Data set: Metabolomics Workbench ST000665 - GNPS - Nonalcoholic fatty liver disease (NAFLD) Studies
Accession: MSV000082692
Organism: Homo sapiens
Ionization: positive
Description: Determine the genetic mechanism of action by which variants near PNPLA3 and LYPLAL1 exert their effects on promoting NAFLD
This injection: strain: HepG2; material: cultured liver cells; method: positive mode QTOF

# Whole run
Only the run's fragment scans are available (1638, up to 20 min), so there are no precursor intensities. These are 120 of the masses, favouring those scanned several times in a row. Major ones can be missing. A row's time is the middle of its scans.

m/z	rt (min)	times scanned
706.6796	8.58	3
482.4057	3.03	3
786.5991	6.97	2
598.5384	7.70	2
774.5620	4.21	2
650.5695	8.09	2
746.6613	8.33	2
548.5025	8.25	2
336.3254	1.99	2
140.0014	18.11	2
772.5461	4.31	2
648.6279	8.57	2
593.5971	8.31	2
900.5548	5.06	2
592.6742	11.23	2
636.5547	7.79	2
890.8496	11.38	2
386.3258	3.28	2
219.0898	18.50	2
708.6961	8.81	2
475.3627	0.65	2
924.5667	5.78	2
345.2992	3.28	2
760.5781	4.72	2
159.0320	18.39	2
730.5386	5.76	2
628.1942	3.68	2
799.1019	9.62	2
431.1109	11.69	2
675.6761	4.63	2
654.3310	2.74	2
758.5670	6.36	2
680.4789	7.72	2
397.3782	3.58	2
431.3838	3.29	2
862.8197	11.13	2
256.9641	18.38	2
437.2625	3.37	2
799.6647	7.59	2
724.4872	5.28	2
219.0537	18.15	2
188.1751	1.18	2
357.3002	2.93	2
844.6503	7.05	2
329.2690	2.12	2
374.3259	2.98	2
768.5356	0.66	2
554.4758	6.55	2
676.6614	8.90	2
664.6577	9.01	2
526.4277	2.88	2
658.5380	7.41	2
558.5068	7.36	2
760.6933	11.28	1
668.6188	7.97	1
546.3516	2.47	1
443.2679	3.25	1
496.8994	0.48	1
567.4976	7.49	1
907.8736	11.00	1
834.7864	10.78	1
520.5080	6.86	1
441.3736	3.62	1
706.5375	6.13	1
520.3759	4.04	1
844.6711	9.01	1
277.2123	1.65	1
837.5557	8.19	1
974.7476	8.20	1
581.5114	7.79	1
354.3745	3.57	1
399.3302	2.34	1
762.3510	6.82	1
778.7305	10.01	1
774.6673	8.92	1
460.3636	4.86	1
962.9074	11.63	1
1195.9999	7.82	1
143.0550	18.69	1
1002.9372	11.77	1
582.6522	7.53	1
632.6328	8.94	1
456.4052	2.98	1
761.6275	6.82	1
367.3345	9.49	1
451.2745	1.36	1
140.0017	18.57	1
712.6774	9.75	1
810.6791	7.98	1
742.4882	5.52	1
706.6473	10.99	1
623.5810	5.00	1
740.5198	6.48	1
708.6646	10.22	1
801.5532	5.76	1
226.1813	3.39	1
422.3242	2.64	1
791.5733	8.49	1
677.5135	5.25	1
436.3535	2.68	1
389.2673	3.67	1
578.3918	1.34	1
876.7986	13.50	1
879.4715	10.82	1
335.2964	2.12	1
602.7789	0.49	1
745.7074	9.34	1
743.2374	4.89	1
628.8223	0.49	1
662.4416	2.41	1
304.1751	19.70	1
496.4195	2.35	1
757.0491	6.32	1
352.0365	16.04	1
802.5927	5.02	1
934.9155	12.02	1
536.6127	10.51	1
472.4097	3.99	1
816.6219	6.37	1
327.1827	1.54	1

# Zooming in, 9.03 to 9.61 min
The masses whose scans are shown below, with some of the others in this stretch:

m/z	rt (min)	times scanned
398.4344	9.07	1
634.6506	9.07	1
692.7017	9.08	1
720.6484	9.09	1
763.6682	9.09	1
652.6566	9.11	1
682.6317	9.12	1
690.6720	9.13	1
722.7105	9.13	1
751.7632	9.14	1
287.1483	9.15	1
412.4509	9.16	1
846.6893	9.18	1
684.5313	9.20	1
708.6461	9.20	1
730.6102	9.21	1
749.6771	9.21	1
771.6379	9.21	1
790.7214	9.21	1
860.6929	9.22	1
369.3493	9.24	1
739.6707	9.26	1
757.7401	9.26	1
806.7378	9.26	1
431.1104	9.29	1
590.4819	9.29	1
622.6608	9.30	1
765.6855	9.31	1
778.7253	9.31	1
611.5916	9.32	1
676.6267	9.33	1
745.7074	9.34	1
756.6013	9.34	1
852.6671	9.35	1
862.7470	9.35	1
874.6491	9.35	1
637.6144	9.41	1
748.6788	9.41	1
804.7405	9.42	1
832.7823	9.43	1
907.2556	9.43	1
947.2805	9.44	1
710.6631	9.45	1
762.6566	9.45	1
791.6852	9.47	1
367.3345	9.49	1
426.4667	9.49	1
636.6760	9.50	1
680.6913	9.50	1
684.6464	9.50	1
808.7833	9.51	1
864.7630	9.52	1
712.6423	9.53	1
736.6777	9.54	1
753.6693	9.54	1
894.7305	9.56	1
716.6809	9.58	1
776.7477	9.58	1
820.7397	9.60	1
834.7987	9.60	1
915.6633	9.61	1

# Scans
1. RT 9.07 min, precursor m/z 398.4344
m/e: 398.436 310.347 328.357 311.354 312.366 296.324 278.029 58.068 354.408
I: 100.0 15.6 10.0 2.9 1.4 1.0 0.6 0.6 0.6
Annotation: Ion formula C26H56NO+; adduct and structure open.
Peak formulas, by exact mass: m/z 310.347 C21H44N+ loss of C5H12O; m/z 328.357 C21H46NO+ loss of C5H10; m/z 398.436 C26H56NO+ (precursor)

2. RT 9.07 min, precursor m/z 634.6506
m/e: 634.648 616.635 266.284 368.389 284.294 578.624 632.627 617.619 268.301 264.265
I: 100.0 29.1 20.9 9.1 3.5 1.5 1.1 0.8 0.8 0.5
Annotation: Ion formula C42H84NO2+; adduct and structure open.
Peak formulas, by exact mass: m/z 266.284 C18H36N+; m/z 284.294 C18H38NO+; m/z 368.389 C24H50NO+; m/z 578.624 C39H80NO+ loss of C3H4O; m/z 616.635 C42H82NO+ loss of H2O; m/z 634.648 C42H84NO2+ (precursor)

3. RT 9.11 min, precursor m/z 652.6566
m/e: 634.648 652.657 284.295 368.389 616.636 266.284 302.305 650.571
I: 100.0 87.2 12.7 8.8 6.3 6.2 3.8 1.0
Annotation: Lipid Cer 42:0;O2 (C42H85NO3, [M+H]+), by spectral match. Compound class: ceramide.
Peak formulas, by exact mass: m/z 266.284 C18H36N+; m/z 284.295 C18H38NO+; m/z 302.305 C18H40NO2+; m/z 368.389 C24H50NO+; m/z 616.636 C42H82NO+ loss of 2 H2O; m/z 634.648 C42H84NO2+ loss of H2O; m/z 652.657 C42H86NO3+ (precursor)

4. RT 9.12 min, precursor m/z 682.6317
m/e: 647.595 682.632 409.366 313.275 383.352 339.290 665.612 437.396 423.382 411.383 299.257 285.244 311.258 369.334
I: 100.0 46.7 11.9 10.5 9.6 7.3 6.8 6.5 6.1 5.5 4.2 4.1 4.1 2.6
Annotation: Ion formula probably C42H84NO5+.
Peak formulas, by exact mass: m/z 285.244 C17H33O3+; m/z 299.257 C18H35O3+; m/z 311.258 C19H35O3+; m/z 313.275 C19H37O3+; m/z 339.290 C21H39O3+; m/z 383.352 C24H47O3+; m/z 409.366 C26H49O3+; m/z 411.383 C26H51O3+; m/z 423.382 C27H51O3+; m/z 437.396 C28H53O3+; m/z 647.595 C42H79O4+ loss of H2O + NH3; m/z 665.612 C42H81O5+ loss of NH3; m/z 682.632 C42H84NO5+ (precursor)

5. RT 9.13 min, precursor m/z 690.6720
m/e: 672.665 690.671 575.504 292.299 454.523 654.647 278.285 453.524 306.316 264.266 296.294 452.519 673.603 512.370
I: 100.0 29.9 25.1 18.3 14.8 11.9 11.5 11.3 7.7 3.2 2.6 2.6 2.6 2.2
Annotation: Ion C45H88NO3+, likely [M+H]+ of C45H87NO3; structure open. Likely class: Sphingolipids.
Peak formulas, by exact mass: m/z 278.285 C19H36N+; m/z 292.299 C20H38N+; m/z 306.316 C21H40N+; m/z 672.665 C45H86NO2+ loss of H2O; m/z 690.671 C45H88NO3+ (precursor)

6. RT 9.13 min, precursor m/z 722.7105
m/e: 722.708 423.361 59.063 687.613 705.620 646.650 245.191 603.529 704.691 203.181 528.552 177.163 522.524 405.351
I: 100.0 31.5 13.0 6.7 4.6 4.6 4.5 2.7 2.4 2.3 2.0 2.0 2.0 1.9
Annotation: Unknown.

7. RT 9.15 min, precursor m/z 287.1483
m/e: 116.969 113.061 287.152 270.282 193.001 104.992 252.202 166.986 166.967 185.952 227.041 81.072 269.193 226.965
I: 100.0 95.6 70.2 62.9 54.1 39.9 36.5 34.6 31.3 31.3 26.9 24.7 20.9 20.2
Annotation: Ion formula probably C14H23O6+. This ion alone may not settle the call.

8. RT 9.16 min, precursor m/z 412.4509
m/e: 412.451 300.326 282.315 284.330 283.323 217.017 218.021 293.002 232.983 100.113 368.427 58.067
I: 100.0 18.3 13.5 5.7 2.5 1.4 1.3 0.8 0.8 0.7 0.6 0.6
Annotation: Ion C27H58NO+, likely [M]+ of C27H58NO; structure open. Likely class: Organonitrogen compounds.
Peak formulas, by exact mass: m/z 282.315 C19H40N+; m/z 284.330 C19H42N+; m/z 300.326 C19H42NO+; m/z 412.451 C27H58NO+ (precursor)

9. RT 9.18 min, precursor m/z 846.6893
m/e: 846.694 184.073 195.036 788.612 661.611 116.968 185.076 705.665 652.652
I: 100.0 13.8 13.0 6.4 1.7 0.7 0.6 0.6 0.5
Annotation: Fragments are those of a phosphatidylcholine. Mass fits PC 40:0, C48H96NO8P, as [M+H]+. Only the total of carbons and double bonds is known.
Peak formulas, by exact mass: m/z 184.073 C5H15NO4P+; m/z 661.611 C43H81O4+; m/z 788.612 C44H87NO8P+ loss of C4H10; m/z 846.694 C48H97NO8P+ (precursor)

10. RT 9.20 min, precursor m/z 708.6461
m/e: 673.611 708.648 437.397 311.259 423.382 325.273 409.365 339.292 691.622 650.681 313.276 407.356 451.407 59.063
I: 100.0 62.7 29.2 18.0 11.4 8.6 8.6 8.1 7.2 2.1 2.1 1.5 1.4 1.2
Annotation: Fragments are those of a diacylglycerol. Mass fits DG 41:2, C44H82O5, as [M+NH4]+.
Peak formulas, by exact mass: m/z 311.259 C19H35O3+; m/z 325.273 C20H37O3+; m/z 409.365 C26H49O3+; m/z 423.382 C27H51O3+; m/z 437.397 C28H53O3+; m/z 673.611 C44H81O4+ loss of H2O + NH3; m/z 691.622 C44H83O5+ loss of NH3; m/z 708.648 C44H86NO5+ (precursor)

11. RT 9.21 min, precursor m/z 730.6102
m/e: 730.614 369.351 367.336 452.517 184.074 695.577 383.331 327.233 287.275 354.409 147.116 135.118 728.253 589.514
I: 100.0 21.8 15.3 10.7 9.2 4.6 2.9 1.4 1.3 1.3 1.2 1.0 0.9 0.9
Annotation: Ranked ion formulas (unconfirmed): C42H85NO6P+, score 0.75. If C42H85NO6P+: fragments: 695.577 C42H80O5P+, 452.517 C31H66N+, 383.331 C27H43O+, 369.351 C27H45+, 367.336 C27H43+, 354.409 C24H52N+, 327.233 C22H31O2+, 287.275 C21H35+, 184.074 C5H15NO4P+, 147.116 C11H15+, 135.118 C10H15+. Neutral losses: H2O + NH3 to 695.577.

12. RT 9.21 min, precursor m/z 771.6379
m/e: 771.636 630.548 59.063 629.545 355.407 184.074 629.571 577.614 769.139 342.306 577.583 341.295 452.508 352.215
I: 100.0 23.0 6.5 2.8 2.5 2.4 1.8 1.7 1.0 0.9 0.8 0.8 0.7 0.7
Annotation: A weak lead: SM 39:2;O2, C44H87N2O6P, [M+H]+.
Peak formulas, by exact mass: m/z 184.074 C5H15NO4P+; m/z 355.407 C23H51N2+; m/z 771.636 C44H88N2O6P+ (precursor)

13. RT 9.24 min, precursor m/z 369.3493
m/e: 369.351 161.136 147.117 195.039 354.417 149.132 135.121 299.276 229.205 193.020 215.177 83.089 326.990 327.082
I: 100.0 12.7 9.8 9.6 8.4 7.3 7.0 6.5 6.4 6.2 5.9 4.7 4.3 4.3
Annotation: Ion formula probably C27H45+.

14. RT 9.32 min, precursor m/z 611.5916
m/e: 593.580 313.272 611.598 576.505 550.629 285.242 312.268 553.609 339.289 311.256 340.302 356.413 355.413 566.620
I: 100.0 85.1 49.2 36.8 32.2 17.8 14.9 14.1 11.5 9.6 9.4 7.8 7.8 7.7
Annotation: Ion formula probably C39H79O4+. A better scan would help confirm this.

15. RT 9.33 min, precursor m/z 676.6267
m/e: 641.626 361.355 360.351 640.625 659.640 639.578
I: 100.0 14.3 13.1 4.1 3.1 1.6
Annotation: Reads as inorganic or metal-containing ion.

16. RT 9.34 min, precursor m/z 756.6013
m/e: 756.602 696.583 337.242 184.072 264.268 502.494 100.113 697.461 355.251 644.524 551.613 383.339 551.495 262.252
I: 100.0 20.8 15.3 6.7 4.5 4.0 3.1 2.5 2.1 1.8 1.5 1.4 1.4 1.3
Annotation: Neutral losses: C2H4O2 to 696.583. Low-mass fragments fit 100.113 C6H14N+.

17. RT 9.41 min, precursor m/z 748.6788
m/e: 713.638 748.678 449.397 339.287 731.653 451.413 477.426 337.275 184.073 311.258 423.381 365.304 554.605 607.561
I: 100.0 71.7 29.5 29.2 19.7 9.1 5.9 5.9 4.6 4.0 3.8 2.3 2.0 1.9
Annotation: Ion formula C47H90NO5+; adduct and structure open.

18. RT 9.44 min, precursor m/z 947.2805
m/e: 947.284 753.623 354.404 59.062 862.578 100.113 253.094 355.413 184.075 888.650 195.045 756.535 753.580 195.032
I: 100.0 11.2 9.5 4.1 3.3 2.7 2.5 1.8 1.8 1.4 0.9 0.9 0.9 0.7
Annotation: Low-mass fragments fit 100.113 C6H14N+.

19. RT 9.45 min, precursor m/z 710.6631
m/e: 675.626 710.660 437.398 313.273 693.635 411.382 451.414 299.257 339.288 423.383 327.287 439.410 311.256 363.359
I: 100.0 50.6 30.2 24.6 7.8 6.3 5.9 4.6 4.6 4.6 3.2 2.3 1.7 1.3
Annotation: Level 3: DG 16:0_25:1 | C44H84O5 | [M+NH4]+.
Peak formulas, by exact mass: m/z 299.257 C18H35O3+; m/z 313.273 C19H37O3+; m/z 339.288 C21H39O3+; m/z 411.382 C26H51O3+; m/z 423.383 C27H51O3+; m/z 437.398 C28H53O3+; m/z 451.414 C29H55O3+; m/z 675.626 C44H83O4+ loss of H2O + NH3; m/z 693.635 C44H85O5+ loss of NH3; m/z 710.660 C44H88NO5+ (precursor)

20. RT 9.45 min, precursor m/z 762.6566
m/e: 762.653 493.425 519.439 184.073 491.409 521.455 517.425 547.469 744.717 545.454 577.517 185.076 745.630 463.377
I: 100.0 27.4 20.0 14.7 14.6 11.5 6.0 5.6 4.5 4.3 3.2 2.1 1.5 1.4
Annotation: [M+NH4]+ of TG 44:3, C47H84O6 (rule-based lipid annotation). Only the total of carbons and double bonds is known.
Peak formulas, by exact mass: m/z 463.377 C29H51O4+; m/z 491.409 C31H55O4+; m/z 493.425 C31H57O4+; m/z 517.425 C33H57O4+; m/z 519.439 C33H59O4+; m/z 521.455 C33H61O4+; m/z 545.454 C35H61O4+; m/z 547.469 C35H63O4+; m/z 577.517 C37H69O4+; m/z 745.630 C47H85O6+ loss of NH3; m/z 762.653 C47H88NO6+ (precursor)

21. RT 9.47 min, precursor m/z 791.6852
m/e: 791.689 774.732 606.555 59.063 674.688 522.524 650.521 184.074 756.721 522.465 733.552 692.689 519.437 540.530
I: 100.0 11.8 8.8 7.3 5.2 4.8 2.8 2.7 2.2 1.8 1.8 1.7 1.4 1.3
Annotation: Ion formula probably C48H91N2O6+. This ion alone may not settle the call.

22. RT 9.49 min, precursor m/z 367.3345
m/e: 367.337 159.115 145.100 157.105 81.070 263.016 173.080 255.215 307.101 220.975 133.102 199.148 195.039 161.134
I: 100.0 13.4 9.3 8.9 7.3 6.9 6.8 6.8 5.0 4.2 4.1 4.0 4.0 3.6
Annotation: Low-mass fragments fit 133.102 C10H13+, 81.070 C6H9+.

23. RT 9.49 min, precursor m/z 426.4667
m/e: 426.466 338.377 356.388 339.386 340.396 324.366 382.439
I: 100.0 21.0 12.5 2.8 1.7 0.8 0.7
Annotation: Ion formula C28H60NO+; adduct and structure open. Likely class: Organonitrogen compounds.
Peak formulas, by exact mass: m/z 338.377 C23H48N+ loss of C5H12O; m/z 340.396 C23H50N+ loss of C5H10O; m/z 356.388 C23H50NO+ loss of C5H10; m/z 426.466 C28H60NO+ (precursor)

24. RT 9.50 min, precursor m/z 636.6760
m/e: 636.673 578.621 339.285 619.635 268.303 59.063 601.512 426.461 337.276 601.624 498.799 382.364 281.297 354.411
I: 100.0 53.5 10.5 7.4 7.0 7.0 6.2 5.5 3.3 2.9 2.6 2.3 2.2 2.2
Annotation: Ranked ion formulas (unconfirmed): C41H86N3O+, score 0.12.

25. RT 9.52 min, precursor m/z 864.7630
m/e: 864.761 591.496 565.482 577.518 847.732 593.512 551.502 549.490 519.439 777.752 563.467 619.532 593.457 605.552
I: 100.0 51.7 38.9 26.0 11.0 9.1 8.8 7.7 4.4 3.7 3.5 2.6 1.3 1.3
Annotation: Ion formula C53H102NO7+; adduct and structure open. Likely class: Glycerolipids.
Peak formulas, by exact mass: m/z 519.439 C33H59O4+; m/z 549.490 C35H65O4+; m/z 551.502 C35H67O4+; m/z 563.467 C35H63O5+; m/z 565.482 C35H65O5+; m/z 577.518 C37H69O4+; m/z 591.496 C37H67O5+; m/z 593.512 C37H69O5+; m/z 619.532 C39H71O5+; m/z 864.761 C53H102NO7+ (precursor)

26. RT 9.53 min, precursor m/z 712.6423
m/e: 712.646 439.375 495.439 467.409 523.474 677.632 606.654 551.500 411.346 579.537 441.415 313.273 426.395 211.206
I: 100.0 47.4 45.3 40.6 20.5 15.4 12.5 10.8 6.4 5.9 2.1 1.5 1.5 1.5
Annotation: Ion formula C43H86NO6+; adduct and structure open. Likely class: Glycerolipids.
Peak formulas, by exact mass: m/z 411.346 C25H47O4+; m/z 439.375 C27H51O4+; m/z 467.409 C29H55O4+; m/z 495.439 C31H59O4+; m/z 523.474 C33H63O4+; m/z 551.500 C35H67O4+; m/z 579.537 C37H71O4+; m/z 606.654 C41H84NO+; m/z 712.646 C43H86NO6+ (precursor)

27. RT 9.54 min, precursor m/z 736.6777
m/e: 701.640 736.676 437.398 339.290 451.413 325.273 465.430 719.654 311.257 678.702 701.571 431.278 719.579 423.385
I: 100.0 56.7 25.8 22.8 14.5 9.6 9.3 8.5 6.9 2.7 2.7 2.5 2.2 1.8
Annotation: Level 3: DG 43:2 | C46H86O5 | [M+NH4]+.
Peak formulas, by exact mass: m/z 311.257 C19H35O3+; m/z 325.273 C20H37O3+; m/z 339.290 C21H39O3+; m/z 437.398 C28H53O3+; m/z 451.413 C29H55O3+; m/z 465.430 C30H57O3+; m/z 701.640 C46H85O4+ loss of H2O + NH3; m/z 719.654 C46H87O5+ loss of NH3; m/z 736.676 C46H90NO5+ (precursor)

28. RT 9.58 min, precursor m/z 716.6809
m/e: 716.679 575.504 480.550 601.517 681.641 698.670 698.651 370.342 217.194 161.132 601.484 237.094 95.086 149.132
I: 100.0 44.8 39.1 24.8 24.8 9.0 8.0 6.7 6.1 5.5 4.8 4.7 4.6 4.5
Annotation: Neutral losses: H2O to 698.670. Low-mass fragments fit 161.132 C12H17+, 95.086 C7H11+.

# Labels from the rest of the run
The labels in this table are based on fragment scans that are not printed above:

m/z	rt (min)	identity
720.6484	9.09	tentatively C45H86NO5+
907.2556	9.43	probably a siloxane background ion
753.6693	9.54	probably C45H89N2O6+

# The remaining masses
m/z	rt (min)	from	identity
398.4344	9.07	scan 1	C26H56NO+
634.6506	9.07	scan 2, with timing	probably [M+H-H2O]+ of the molecule that gives 652.6566 (putatively Cer 42:0;O2)
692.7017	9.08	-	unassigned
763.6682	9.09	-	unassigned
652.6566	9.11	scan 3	putatively Cer 42:0;O2, C42H85NO3 [M+H]+
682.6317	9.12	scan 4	tentatively C42H84NO5+
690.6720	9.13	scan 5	probably C45H87NO3 [M+H]+
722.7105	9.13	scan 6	unassigned
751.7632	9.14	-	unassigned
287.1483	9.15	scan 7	tentatively C14H23O6+
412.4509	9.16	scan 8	probably C27H58NO [M]+
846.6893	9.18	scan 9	PC 40:0, C48H96NO8P [M+H]+
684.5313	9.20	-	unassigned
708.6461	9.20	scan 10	DG 41:2, C44H82O5 [M+NH4]+
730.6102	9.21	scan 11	unassigned
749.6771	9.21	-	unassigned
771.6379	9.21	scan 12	tentatively SM 39:2;O2, C44H87N2O6P [M+H]+
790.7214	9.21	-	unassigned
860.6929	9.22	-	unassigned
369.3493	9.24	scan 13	tentatively C27H45+
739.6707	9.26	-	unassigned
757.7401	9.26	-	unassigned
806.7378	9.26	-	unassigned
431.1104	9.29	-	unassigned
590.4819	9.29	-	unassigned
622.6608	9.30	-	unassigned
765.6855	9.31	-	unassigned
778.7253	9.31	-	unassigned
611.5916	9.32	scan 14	tentatively C39H79O4+
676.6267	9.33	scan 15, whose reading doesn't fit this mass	unassigned
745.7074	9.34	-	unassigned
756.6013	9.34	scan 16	unassigned
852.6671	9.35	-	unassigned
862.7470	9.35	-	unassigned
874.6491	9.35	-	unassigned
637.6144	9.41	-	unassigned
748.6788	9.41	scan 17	probably C47H90NO5+
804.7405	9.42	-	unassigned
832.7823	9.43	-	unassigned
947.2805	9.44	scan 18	unassigned
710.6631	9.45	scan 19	DG 16:0_25:1, C44H84O5 [M+NH4]+
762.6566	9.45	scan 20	TG 44:3, C47H84O6 [M+NH4]+
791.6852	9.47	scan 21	tentatively C48H91N2O6+
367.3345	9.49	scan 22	unassigned
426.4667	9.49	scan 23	C28H60NO+
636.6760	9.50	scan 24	unassigned
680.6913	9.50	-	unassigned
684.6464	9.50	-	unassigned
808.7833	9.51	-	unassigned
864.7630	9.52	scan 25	C53H102NO7+
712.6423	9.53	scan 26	C43H86NO6+
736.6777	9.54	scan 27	DG 43:2, C46H86O5 [M+NH4]+
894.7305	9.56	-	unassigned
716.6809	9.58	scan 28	unassigned
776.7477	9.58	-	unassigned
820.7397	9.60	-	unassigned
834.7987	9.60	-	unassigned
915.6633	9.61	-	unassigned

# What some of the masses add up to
- At 9.11 min, 2 masses probably come from one molecule, putatively Cer 42:0;O2 (C42H85NO3): 652.6566 [M+H]+ and 634.6506 [M+H-H2O]+.